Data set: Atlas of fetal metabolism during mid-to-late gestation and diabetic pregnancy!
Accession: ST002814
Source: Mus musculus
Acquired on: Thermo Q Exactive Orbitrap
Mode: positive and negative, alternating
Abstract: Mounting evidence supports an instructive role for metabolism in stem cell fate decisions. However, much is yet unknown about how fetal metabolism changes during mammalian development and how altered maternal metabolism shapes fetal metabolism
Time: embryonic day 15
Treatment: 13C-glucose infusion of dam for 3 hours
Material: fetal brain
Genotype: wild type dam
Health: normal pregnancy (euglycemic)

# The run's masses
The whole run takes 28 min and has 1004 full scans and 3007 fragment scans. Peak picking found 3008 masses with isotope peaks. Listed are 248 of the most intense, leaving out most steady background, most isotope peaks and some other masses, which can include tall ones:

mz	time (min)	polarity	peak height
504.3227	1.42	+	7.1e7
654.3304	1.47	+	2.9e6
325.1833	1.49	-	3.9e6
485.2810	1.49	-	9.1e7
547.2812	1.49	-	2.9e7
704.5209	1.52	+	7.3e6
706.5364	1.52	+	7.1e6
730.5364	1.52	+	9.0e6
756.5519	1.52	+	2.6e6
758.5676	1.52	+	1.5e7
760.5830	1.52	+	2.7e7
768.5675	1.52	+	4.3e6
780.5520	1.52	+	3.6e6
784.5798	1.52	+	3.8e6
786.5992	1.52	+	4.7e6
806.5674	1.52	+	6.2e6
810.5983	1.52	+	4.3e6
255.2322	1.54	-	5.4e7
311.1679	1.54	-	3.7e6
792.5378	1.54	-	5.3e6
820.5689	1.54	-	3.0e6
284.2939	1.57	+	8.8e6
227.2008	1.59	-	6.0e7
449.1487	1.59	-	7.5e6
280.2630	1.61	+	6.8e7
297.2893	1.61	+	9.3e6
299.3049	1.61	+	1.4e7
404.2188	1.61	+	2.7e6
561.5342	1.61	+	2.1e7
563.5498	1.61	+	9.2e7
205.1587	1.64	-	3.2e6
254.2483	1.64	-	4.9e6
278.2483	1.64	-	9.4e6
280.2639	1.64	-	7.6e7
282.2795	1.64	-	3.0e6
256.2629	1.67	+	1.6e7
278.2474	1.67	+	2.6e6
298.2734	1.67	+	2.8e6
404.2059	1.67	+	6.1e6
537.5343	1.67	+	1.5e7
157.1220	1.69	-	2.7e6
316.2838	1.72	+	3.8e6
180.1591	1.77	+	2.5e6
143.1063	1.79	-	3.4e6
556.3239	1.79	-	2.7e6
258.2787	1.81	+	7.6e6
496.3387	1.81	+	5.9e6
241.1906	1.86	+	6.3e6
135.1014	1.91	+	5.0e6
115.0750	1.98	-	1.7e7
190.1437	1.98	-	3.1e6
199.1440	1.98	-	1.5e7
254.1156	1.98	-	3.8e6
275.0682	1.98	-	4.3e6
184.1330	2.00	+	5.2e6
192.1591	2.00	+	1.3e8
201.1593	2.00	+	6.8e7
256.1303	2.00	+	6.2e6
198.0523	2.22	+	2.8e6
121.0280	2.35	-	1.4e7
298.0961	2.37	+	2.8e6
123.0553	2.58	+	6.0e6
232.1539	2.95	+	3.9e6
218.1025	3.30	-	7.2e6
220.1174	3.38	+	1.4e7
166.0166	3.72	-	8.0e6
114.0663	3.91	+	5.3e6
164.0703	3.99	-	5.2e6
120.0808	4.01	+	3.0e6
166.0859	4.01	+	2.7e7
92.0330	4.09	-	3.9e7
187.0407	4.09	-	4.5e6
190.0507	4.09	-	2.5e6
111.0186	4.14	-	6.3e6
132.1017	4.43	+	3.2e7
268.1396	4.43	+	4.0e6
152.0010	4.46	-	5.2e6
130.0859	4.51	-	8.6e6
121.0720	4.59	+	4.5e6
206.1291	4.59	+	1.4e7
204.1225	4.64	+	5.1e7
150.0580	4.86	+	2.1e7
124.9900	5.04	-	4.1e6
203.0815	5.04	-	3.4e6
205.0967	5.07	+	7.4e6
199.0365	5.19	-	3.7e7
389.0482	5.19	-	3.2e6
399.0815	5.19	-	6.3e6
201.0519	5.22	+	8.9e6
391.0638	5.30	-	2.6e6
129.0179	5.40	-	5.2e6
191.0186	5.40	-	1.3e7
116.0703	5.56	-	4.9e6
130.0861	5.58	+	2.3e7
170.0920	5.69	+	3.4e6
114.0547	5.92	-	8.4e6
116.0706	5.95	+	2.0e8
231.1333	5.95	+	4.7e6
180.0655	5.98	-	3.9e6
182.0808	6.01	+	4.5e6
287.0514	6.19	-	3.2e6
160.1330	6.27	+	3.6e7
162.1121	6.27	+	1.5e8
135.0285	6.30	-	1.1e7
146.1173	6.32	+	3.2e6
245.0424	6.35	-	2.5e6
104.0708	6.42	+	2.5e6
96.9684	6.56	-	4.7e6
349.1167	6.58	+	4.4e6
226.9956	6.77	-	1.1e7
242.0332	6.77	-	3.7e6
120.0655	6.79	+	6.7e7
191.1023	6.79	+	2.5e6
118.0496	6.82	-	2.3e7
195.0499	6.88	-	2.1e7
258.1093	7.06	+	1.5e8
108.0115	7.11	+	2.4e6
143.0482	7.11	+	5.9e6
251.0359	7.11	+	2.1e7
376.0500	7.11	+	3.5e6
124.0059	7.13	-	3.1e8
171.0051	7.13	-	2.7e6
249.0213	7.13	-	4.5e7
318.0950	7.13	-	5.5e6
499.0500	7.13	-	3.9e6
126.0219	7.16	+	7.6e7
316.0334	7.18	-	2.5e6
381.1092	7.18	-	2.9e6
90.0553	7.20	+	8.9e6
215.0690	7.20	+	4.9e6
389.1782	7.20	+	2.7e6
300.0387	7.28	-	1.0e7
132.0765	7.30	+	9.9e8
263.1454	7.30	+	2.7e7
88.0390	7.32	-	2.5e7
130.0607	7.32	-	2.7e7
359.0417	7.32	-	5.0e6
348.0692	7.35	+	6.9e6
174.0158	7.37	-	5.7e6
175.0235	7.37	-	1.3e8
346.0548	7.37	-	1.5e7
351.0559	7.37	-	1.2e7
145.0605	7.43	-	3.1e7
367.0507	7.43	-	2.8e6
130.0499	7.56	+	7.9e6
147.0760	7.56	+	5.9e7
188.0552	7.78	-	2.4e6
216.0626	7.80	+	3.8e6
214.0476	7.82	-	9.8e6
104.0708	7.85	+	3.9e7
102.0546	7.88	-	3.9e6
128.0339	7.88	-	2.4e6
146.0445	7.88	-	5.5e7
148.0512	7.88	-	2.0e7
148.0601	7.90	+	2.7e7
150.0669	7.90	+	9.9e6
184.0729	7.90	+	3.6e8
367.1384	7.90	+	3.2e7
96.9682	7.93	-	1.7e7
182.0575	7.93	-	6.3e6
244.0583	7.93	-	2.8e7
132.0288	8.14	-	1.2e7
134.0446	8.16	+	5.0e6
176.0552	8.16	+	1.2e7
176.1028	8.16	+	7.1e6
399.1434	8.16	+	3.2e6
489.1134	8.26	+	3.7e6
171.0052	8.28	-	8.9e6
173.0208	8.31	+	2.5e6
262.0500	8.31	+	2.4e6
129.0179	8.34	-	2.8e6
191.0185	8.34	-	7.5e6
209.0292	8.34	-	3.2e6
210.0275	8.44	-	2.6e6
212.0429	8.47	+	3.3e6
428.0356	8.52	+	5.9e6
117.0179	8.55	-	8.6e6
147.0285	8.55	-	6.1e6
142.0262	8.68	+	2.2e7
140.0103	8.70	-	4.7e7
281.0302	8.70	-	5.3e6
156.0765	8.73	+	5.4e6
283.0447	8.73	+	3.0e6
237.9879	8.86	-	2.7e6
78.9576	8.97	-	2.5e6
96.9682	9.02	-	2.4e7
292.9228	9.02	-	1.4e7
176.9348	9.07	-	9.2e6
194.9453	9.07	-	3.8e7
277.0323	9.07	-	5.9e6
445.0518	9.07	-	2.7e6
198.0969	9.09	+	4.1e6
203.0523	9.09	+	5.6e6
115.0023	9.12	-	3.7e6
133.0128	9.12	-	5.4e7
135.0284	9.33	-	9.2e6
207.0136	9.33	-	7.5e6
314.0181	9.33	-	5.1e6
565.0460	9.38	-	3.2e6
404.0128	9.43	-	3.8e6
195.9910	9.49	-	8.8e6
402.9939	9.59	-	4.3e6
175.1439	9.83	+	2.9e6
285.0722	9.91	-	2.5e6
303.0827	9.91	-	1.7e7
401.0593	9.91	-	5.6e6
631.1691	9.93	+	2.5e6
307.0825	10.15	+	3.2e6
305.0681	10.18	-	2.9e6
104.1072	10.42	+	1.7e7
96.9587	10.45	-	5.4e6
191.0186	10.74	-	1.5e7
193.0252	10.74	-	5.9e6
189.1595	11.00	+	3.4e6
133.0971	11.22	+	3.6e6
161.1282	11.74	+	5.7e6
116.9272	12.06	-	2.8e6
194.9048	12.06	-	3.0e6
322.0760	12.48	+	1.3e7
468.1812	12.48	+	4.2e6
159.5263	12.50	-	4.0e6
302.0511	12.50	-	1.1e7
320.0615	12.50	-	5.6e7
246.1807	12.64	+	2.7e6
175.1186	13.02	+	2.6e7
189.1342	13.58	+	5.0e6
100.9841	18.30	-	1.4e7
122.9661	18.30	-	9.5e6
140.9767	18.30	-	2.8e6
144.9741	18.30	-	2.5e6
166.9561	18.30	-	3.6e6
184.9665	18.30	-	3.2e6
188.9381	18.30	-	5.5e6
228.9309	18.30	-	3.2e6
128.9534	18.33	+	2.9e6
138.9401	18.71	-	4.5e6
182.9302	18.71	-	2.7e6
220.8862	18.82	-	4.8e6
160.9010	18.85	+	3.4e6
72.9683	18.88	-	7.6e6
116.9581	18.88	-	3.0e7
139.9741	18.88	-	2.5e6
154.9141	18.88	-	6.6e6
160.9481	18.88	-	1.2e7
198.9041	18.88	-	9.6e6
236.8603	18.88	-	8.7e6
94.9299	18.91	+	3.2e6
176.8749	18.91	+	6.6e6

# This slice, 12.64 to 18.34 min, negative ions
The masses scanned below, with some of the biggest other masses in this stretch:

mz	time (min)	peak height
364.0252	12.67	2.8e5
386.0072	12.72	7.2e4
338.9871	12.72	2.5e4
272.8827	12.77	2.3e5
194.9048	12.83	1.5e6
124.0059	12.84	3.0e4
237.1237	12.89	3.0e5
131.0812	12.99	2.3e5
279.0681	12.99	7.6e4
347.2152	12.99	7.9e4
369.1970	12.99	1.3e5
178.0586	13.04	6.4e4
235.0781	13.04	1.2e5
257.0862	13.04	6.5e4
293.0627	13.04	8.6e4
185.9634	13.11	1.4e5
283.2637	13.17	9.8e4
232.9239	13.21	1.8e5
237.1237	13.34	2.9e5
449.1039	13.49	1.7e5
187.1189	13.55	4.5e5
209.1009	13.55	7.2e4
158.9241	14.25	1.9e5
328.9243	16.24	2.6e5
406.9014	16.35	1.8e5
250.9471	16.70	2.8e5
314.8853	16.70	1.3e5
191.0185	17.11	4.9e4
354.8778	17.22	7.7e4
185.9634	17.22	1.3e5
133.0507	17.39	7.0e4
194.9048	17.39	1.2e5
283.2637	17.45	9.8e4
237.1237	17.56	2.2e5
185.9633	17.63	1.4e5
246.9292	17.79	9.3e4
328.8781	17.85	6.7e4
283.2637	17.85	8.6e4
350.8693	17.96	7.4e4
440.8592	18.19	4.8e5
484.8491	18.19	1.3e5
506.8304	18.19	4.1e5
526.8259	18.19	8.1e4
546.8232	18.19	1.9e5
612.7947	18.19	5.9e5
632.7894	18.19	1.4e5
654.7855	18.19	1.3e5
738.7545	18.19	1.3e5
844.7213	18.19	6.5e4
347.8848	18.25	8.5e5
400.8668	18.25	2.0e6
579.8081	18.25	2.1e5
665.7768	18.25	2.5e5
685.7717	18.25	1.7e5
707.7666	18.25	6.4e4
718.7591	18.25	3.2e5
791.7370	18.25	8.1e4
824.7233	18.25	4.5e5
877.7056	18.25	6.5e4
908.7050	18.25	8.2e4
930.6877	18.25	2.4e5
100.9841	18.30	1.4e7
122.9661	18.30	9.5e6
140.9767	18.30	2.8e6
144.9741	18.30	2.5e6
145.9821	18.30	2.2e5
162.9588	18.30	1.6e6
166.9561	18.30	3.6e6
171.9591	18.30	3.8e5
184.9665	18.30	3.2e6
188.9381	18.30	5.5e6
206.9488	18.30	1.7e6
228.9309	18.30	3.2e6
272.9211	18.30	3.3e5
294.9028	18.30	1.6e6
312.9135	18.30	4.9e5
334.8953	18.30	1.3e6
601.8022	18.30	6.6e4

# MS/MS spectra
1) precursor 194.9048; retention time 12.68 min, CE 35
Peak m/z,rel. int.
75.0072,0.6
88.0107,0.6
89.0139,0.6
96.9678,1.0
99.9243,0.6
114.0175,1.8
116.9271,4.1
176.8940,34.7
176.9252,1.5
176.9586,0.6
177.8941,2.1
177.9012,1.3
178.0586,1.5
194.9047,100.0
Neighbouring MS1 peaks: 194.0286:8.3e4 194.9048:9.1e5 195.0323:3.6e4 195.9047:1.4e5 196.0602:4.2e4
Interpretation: Reads as inorganic or metal-containing ion. (p = 0.80)

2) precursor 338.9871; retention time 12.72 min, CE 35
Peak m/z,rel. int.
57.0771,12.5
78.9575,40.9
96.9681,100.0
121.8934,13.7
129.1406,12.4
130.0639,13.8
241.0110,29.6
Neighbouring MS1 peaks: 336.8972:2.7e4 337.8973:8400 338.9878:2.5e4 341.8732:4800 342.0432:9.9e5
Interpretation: Composition C6H13O12P2-; not identified further. A better scan would help confirm this.

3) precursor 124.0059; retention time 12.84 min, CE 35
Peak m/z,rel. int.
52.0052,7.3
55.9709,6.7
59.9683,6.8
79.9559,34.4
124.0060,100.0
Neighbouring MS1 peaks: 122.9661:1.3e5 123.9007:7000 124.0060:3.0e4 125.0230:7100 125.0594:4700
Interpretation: Reads as inorganic or metal-containing ion. (p = 0.65)

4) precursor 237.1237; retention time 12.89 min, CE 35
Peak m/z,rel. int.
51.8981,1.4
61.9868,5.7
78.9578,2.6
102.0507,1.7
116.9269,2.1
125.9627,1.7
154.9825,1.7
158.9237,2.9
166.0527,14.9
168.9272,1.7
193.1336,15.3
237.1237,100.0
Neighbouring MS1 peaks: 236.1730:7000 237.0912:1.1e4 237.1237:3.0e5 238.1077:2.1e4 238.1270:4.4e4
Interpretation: Best ion formula, uncertain: C12H17N2O3-. A better scan would help confirm this.

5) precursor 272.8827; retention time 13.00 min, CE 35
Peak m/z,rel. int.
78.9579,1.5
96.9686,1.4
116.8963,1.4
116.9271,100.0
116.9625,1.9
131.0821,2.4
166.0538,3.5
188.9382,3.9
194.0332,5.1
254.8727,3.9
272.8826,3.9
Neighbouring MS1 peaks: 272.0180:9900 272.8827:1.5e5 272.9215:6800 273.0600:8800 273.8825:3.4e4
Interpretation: Reads as inorganic or metal-containing ion. (p = 0.80)

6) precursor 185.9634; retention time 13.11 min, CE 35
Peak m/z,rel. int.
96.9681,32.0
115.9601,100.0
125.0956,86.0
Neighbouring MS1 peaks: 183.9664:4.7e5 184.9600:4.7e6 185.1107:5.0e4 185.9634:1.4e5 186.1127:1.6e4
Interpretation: Reads as inorganic or metal-containing ion. A better scan would help confirm this. (p = 0.78)

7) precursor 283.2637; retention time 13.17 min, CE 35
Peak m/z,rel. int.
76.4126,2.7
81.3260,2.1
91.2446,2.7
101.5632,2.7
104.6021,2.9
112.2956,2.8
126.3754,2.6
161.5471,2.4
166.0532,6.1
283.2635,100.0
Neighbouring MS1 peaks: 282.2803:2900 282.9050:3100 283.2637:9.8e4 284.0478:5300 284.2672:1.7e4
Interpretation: Composition C18H35O2-; not identified further. A better scan would help confirm this.

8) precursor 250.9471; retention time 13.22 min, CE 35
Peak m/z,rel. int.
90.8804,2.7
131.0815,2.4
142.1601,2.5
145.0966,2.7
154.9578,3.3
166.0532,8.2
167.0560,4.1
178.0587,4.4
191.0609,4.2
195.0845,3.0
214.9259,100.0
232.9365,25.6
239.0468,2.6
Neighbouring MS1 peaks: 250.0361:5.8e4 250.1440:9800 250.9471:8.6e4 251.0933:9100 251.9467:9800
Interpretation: Reads as inorganic or metal-containing ion. (p = 0.80)

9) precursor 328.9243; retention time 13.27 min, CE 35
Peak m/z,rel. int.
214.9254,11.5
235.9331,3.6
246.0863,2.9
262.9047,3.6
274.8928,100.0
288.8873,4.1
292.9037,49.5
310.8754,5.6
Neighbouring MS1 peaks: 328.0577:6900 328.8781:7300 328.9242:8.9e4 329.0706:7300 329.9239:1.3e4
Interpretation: Reads as inorganic or metal-containing ion. (p = 0.80)

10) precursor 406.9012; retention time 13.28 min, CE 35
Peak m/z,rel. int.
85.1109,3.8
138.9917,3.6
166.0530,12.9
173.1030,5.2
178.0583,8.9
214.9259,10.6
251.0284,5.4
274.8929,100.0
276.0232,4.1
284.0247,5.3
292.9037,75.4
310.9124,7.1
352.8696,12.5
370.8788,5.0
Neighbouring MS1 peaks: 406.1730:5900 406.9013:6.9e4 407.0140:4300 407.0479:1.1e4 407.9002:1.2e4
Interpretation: Reads as inorganic or metal-containing ion. (p = 0.80)

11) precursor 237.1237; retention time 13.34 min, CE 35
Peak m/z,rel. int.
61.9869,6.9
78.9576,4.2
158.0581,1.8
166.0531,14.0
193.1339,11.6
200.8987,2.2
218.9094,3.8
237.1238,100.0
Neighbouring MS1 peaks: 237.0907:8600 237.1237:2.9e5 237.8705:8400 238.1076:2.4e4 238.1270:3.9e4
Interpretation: Best ion formula, uncertain: C12H17N2O3-. A better scan would help confirm this.

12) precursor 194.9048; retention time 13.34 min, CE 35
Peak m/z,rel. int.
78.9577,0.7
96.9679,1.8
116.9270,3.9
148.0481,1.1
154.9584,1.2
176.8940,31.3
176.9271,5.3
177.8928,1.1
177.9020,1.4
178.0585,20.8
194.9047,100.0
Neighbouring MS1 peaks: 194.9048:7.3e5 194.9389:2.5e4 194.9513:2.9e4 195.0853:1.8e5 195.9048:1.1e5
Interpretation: Reads as inorganic or metal-containing ion. (p = 0.80)

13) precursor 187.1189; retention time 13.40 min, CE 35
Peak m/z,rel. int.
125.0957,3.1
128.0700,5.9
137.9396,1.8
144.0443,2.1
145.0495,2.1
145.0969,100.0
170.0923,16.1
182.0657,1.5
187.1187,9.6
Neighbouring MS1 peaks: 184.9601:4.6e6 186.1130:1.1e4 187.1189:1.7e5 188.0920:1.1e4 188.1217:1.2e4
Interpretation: [M-H]- of C7H16N4O2; best candidate, uncertain: Homoarginine, N=C(N)NCCCCC(N)C(=O)O.

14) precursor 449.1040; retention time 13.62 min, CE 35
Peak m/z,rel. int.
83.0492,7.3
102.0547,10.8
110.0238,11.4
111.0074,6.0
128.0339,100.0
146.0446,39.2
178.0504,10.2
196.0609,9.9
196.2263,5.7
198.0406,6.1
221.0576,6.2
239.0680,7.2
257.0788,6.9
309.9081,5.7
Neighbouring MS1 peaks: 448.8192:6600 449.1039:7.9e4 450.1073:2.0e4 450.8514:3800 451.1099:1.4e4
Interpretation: Best ion formula, uncertain: C16H21N2O13-.

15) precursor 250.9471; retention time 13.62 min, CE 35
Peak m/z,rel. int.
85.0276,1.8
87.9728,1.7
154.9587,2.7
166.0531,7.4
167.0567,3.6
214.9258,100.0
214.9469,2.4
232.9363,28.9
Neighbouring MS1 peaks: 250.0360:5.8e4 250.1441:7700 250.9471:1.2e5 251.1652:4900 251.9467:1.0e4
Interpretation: Reads as inorganic or metal-containing ion. (p = 0.80)

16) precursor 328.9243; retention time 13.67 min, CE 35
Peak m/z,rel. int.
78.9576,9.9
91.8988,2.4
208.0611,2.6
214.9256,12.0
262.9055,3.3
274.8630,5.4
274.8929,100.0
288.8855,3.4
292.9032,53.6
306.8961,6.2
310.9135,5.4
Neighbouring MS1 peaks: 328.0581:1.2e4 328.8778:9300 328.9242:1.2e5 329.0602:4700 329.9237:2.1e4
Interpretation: Reads as inorganic or metal-containing ion. (p = 0.80)

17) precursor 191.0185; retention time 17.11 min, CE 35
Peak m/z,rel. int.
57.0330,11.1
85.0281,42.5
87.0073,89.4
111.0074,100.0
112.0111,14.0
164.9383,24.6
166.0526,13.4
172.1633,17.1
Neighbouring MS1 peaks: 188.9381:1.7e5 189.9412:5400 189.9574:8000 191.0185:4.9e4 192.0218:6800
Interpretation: Composition C6H7O7-; not identified further. A better scan would help confirm this. Some main peaks are unassigned, so the spectrum may be mixed.

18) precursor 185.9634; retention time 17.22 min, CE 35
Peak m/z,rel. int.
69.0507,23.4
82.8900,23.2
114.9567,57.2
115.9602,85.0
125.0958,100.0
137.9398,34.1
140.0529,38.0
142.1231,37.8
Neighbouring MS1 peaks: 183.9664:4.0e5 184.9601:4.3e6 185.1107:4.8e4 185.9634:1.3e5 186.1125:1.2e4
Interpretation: Reads as inorganic or metal-containing ion. A better scan would help confirm this. (p = 0.78)

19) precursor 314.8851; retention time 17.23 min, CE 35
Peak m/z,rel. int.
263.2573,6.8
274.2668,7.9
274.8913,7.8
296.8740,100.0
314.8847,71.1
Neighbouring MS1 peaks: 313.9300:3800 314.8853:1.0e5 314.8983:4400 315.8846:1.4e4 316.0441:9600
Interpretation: Reads as inorganic or metal-containing ion. (p = 0.65)

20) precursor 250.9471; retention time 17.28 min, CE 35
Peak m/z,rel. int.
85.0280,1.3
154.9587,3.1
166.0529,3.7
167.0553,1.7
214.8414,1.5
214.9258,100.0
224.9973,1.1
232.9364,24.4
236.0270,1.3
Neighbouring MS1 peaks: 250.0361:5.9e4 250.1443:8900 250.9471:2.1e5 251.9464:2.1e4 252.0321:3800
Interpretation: Reads as inorganic or metal-containing ion. (p = 0.80)

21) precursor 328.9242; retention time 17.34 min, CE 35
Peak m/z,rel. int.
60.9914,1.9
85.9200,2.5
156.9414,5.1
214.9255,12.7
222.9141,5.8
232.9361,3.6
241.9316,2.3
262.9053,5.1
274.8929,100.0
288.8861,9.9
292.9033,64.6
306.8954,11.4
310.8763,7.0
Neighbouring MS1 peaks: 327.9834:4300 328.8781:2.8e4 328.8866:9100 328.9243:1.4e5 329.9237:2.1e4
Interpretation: Reads as inorganic or metal-containing ion. (p = 0.80)

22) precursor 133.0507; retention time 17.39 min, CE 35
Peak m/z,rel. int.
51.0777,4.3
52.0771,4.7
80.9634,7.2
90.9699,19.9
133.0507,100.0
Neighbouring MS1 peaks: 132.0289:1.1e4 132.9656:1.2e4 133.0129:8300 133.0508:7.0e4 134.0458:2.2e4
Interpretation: Best ion formula, uncertain: C5H9O4-.

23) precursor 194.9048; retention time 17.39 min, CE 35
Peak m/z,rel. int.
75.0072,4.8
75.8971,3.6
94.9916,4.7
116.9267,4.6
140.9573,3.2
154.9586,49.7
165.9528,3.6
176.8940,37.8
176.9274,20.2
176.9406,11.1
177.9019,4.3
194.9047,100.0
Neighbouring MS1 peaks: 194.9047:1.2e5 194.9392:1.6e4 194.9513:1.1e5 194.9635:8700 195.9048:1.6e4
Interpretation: Reads as inorganic or metal-containing ion. (p = 0.80) The spectrum may be mixed.

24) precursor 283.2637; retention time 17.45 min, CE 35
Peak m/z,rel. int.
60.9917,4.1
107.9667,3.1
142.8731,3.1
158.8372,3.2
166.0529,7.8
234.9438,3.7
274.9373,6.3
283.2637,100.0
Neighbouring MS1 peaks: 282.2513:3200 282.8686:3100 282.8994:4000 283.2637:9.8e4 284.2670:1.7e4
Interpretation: Best ion formula, uncertain: C18H35O2-.

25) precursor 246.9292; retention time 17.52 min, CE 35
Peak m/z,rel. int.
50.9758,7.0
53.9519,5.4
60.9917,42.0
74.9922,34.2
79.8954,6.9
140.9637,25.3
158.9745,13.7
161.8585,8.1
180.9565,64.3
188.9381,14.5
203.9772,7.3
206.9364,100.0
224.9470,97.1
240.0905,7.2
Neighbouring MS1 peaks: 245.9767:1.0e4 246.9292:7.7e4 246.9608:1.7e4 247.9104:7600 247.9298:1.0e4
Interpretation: Reads as inorganic or metal-containing ion. (p = 0.80)

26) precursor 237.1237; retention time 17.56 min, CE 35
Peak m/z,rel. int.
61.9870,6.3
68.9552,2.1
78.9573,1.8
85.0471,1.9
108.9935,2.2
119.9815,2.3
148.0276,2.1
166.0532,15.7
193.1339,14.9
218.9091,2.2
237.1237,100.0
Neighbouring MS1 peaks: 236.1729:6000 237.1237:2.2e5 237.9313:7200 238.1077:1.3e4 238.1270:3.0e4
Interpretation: Best ion formula, uncertain: C12H17N2O3-. A better scan would help confirm this.

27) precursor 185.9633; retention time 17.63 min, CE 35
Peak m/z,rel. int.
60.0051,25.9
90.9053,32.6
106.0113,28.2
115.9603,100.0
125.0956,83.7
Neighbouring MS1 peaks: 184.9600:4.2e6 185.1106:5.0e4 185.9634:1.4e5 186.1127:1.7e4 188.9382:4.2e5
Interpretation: Reads as inorganic or metal-containing ion. A better scan would help confirm this. (p = 0.78)

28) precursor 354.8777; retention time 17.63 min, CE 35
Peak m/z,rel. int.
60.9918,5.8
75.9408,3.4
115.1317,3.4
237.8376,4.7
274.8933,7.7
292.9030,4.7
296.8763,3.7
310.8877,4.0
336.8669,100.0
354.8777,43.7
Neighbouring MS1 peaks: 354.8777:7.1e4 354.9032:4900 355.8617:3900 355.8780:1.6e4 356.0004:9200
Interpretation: Reads as inorganic or metal-containing ion. (p = 0.80)

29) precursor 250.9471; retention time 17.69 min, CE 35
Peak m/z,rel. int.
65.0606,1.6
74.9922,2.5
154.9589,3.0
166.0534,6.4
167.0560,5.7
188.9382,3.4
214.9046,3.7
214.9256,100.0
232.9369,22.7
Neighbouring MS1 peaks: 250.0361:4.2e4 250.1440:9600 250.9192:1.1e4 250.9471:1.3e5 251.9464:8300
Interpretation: Reads as inorganic or metal-containing ion. (p = 0.80)

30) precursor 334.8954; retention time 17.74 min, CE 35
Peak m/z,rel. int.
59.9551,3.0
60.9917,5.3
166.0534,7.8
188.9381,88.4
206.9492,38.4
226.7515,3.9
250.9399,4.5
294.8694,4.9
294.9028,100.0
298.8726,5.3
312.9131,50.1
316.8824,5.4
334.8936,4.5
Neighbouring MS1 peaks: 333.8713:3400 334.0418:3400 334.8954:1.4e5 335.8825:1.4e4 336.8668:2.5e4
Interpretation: Reads as inorganic or metal-containing ion. (p = 0.80)

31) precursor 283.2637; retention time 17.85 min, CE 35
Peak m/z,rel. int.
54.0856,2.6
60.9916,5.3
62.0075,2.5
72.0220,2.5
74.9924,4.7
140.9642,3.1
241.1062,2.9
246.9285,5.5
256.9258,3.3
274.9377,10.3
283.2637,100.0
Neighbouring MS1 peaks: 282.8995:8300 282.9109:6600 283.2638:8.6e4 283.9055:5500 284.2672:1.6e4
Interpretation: Best ion formula, uncertain: C18H35O2-.

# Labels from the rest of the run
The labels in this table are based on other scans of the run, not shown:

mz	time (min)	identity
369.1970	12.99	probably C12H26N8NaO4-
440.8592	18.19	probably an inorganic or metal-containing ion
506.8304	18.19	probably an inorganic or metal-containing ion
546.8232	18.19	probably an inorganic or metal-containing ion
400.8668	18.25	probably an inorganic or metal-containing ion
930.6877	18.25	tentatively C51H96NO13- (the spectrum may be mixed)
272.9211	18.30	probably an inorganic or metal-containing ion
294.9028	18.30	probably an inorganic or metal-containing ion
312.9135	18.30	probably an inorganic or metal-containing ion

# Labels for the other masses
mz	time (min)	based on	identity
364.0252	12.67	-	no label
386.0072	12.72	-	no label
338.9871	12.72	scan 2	probably C6H13O12P2-
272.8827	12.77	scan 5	probably an inorganic or metal-containing ion
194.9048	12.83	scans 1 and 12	probably an inorganic or metal-containing ion
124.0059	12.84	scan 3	probably an inorganic or metal-containing ion
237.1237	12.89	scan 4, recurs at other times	tentatively C12H17N2O3- (perhaps background, or a peak's tail)
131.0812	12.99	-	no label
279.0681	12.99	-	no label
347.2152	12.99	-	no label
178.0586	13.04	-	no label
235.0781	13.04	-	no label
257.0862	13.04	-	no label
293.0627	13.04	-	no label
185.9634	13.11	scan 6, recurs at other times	probably an inorganic or metal-containing ion (perhaps background, or a peak's tail)
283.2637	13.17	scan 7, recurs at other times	probably C18H35O2- (perhaps background, or a peak's tail)
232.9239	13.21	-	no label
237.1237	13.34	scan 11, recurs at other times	tentatively C12H17N2O3- (perhaps background, or a peak's tail)
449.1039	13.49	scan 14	tentatively C16H21N2O13-
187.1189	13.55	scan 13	tentatively Homoarginine, C7H16N4O2 [M-H]-
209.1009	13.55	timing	probably [M+Na-2H]- of the molecule that gives 187.1189 (tentatively Homoarginine)
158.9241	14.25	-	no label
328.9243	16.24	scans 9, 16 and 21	probably an inorganic or metal-containing ion
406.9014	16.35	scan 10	probably an inorganic or metal-containing ion
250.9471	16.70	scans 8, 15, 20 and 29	probably an inorganic or metal-containing ion
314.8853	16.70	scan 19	probably an inorganic or metal-containing ion
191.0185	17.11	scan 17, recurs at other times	probably C6H7O7- (the spectrum may be mixed) (perhaps background, or a peak's tail)
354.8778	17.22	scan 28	probably an inorganic or metal-containing ion
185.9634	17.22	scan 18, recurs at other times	probably an inorganic or metal-containing ion (perhaps background, or a peak's tail)
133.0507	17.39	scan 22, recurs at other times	tentatively C5H9O4- (perhaps background, or a peak's tail)
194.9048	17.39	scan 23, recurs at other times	probably an inorganic or metal-containing ion (perhaps background, or a peak's tail)
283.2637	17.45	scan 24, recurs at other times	tentatively C18H35O2- (perhaps background, or a peak's tail)
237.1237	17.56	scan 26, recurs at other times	tentatively C12H17N2O3- (perhaps background, or a peak's tail)
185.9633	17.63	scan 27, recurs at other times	probably an inorganic or metal-containing ion (perhaps background, or a peak's tail)
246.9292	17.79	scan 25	probably an inorganic or metal-containing ion
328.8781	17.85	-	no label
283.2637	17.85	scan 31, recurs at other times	tentatively C18H35O2- (perhaps background, or a peak's tail)
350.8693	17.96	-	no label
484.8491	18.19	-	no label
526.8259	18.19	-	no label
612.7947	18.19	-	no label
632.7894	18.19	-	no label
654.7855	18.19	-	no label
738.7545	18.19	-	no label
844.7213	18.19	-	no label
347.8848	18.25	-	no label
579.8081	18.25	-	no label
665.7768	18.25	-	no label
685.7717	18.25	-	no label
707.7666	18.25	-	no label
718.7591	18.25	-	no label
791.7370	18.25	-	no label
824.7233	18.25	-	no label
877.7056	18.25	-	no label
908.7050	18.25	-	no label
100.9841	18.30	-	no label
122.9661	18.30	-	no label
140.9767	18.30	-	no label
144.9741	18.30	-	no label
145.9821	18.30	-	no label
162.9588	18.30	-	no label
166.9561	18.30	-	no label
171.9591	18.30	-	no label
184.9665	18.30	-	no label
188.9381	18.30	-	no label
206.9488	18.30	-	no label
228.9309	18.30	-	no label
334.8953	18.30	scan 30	probably an inorganic or metal-containing ion
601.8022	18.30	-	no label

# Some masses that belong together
- At 13.55 min, 2 masses probably come from one molecule, tentatively Homoarginine (C7H16N4O2): 187.1189 [M-H]- and 209.1009 [M+Na-2H]-.